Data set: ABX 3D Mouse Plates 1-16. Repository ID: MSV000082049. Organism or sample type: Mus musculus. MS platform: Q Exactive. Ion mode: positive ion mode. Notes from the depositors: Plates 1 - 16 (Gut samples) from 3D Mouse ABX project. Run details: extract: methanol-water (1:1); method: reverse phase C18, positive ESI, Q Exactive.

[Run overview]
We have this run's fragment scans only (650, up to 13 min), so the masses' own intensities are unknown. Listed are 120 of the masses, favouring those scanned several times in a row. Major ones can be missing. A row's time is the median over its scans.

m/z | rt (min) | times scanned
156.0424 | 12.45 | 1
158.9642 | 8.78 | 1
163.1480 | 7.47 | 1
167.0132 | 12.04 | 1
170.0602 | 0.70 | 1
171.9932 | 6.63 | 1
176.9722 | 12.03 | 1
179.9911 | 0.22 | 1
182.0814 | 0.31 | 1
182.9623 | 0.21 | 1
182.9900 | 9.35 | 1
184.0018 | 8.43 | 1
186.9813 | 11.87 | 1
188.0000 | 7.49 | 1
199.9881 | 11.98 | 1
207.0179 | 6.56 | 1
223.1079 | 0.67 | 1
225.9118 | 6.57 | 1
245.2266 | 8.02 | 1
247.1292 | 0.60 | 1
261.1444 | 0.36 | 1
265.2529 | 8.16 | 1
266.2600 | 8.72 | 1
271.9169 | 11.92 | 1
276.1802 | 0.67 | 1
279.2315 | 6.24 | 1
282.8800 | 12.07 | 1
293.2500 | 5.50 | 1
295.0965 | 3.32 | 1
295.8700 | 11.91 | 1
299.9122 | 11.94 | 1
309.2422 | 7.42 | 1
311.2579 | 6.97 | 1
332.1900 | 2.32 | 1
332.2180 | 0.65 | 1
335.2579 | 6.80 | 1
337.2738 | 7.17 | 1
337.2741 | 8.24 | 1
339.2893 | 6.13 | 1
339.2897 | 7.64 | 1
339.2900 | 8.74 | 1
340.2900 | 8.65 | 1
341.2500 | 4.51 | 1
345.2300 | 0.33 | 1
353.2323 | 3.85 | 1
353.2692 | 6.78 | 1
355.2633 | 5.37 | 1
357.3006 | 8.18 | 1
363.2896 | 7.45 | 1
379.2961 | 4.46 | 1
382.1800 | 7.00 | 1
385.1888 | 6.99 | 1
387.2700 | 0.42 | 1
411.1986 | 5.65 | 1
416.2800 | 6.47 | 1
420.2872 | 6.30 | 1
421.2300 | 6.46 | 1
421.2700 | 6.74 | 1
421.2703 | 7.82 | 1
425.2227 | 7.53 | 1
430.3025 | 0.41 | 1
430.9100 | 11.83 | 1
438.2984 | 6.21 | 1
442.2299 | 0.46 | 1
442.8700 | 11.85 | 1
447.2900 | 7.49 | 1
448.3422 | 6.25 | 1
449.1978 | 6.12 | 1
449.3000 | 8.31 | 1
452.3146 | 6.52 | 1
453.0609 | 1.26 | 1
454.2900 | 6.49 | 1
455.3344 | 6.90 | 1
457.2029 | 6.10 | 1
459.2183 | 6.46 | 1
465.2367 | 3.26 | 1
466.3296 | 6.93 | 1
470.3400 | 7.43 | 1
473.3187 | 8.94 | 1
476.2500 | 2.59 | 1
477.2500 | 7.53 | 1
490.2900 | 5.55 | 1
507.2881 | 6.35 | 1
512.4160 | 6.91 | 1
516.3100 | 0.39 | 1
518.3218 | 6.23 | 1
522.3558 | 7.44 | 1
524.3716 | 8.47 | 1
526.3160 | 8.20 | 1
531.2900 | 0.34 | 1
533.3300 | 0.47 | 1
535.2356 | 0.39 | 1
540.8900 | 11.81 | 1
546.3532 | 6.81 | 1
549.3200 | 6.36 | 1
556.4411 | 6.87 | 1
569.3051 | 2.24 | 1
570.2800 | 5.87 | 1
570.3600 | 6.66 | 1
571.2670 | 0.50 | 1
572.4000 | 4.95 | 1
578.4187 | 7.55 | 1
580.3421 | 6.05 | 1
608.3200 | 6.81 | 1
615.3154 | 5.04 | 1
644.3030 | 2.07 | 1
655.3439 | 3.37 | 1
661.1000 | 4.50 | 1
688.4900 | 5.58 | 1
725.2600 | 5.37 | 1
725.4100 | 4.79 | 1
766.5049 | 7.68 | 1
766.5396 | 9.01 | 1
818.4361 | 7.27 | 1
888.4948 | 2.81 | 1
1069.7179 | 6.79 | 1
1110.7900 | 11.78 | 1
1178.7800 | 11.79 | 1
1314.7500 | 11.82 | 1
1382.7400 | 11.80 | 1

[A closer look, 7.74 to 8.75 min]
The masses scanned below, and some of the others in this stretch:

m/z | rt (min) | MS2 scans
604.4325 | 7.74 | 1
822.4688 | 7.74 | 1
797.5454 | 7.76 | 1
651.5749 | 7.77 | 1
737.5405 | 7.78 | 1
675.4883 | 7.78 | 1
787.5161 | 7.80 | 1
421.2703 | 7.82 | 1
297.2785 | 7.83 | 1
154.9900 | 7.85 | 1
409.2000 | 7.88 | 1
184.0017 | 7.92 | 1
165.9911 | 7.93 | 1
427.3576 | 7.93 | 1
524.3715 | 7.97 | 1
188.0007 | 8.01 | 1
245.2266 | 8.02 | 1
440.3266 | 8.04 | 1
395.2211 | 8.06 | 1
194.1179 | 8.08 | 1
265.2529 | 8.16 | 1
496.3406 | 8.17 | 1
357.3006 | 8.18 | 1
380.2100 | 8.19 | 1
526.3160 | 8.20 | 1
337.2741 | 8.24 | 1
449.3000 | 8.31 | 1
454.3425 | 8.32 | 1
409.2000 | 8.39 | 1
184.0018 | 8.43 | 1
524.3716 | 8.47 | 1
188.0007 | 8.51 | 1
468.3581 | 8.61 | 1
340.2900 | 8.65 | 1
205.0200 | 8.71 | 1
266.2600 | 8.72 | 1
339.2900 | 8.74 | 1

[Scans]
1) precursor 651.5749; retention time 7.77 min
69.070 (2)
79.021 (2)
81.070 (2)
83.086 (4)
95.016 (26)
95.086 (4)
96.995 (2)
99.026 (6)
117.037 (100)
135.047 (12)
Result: Tentative formulas, best first: C41H79O3S+, score 0.42.

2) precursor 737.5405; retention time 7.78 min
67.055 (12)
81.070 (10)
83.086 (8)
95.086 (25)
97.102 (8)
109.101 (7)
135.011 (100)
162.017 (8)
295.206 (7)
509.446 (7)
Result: By mass alone: 109.101 C8H13+, 97.102 C7H13+, 95.086 C7H11+, 83.086 C6H11+, 81.070 C6H9+, 67.055 C5H7+.

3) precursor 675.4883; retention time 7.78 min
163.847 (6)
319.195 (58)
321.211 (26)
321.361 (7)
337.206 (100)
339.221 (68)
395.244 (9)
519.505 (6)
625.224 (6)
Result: Tentative formulas, best first: C37H73O6P2+, score 0.59. Top candidate: [M+H]+ of C37H72O6P2. Assuming C37H73O6P2+: assigned ions: 339.221 C16H37O3P2+, 337.206 C16H35O3P2+.

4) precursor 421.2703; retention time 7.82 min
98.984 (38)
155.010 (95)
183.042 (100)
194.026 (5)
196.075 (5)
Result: Best ion formula, uncertain: C21H42O6P+. A better scan would help confirm this.
Annotated peaks: 98.984 H4O4P+; 155.010 C3H8O5P+; 183.042 C5H12O5P+
Structure candidates for C21H41O6P [M+H]+, most likely first: CPA(18:0/0:0), CCCCCCCCCCCCCCCCCC(=O)OCC1COP(=O)(O)O1 (26%); not listed (74%)

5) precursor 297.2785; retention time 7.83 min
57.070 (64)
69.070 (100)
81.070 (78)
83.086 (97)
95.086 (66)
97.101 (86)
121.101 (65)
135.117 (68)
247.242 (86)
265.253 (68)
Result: Tentatively the lipid FA 18:1 methyl ester (C19H36O2, [M+H]+).
Annotated peaks: 57.070 C4H9+; 69.070 C5H9+; 81.070 C6H9+; 83.086 C6H11+; 95.086 C7H11+; 97.101 C7H13+; 121.101 C9H13+; 135.117 C10H15+; 247.242 C18H31+; 265.253 C18H33O+

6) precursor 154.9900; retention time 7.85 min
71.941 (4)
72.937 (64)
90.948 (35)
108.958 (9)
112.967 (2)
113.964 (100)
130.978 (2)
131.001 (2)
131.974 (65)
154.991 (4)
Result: Likely inorganic or metal-containing ion.

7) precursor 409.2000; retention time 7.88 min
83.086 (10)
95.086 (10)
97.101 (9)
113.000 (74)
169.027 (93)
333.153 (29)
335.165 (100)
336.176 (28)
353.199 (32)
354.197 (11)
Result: By mass alone: 97.101 C7H13+, 95.086 C7H11+, 83.086 C6H11+.

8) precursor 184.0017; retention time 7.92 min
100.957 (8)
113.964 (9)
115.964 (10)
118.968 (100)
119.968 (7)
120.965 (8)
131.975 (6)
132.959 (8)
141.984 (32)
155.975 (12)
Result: Likely inorganic or metal-containing ion.

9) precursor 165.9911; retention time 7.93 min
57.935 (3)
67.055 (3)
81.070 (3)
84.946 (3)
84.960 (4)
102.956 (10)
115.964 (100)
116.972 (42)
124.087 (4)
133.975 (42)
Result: Likely inorganic or metal-containing ion.

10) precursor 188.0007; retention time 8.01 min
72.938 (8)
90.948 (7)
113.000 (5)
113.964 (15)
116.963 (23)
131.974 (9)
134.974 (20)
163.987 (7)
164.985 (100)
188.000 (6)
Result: Likely inorganic or metal-containing ion.

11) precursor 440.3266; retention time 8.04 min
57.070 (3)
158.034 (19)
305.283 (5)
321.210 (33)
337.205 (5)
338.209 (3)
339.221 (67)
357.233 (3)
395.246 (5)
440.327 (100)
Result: Tentative formulas, best first: C27H42N3O2+, score 0.13.

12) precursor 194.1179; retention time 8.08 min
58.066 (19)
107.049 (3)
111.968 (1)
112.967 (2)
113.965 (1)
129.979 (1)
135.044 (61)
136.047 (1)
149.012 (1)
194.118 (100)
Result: [M]+ of C11H16NO2; best candidate, uncertain: (4-carboxyphenyl)methyl-trimethylazanium, C[N+](C)(C)Cc1ccc(C(=O)O)cc1.
Annotated peaks: 58.066 C3H8N+; 107.049 C7H7O+; 135.044 C8H7O2+; 194.118 C11H16NO2+ precursor
Structure candidates for C11H16NO2 [M]+, most likely first: (4-carboxyphenyl)methyl-trimethylazanium, C[N+](C)(C)Cc1ccc(C(=O)O)cc1 (58%); (3-carboxyphenyl)methyl-trimethylazanium, C[N+](C)(C)Cc1cccc(C(=O)O)c1 (6%); not listed (36%)

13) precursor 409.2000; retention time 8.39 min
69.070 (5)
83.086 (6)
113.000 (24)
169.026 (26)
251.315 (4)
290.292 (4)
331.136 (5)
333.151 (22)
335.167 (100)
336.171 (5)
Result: By mass alone: 83.086 C6H11+, 69.070 C5H9+.

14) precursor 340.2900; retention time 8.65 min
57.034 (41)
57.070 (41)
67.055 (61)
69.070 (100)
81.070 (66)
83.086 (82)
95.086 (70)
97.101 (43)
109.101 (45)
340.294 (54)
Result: By mass alone: 109.101 C8H13+, 97.101 C7H13+, 95.086 C7H11+, 83.086 C6H11+, 81.070 C6H9+, 69.070 C5H9+, 67.055 C5H7+, 57.070 C4H9+, 57.034 C3H5O+.

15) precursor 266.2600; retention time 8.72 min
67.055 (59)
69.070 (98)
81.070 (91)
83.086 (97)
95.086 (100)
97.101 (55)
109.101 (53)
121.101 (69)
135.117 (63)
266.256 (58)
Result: By mass alone: 135.117 C10H15+, 121.101 C9H13+, 109.101 C8H13+, 97.101 C7H13+, 95.086 C7H11+, 83.086 C6H11+, 81.070 C6H9+, 69.070 C5H9+, 67.055 C5H7+.

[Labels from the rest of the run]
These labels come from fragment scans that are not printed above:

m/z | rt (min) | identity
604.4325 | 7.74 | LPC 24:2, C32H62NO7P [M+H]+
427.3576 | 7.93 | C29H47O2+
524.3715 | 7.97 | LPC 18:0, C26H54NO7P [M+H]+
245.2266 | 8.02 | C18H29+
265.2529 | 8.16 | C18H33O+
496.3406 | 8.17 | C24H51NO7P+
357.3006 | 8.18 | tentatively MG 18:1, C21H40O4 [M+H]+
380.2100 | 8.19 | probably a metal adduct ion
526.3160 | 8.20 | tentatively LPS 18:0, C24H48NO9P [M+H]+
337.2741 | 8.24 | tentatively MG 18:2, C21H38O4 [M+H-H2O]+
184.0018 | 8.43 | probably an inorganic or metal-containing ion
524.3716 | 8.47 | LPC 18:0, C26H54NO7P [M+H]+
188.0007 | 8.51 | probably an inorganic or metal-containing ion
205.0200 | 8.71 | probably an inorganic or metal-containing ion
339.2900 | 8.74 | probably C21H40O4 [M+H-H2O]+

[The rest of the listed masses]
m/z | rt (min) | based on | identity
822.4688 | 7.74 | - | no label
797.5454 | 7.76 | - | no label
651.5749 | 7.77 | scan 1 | no label
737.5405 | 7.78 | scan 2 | no label
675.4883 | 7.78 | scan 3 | no label
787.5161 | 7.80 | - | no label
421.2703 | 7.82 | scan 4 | tentatively C21H42O6P+
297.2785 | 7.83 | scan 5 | tentatively FA 18:1 methyl ester, C19H36O2 [M+H]+
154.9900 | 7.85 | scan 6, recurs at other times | probably an inorganic or metal-containing ion (perhaps background, or a peak's tail)
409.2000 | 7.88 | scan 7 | no label
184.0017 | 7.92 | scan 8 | probably an inorganic or metal-containing ion
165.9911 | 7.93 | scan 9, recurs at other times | probably an inorganic or metal-containing ion (perhaps background, or a peak's tail)
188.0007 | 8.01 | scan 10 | probably an inorganic or metal-containing ion
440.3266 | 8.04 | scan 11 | no label
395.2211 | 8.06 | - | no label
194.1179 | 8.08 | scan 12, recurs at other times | tentatively (4-carboxyphenyl)methyl-trimethylazanium, C11H16NO2 [M]+, usually a lab contaminant (perhaps background, or a peak's tail)
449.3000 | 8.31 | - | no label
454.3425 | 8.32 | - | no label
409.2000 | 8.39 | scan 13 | no label
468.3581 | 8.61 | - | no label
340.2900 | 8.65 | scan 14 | no label
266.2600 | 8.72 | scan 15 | no label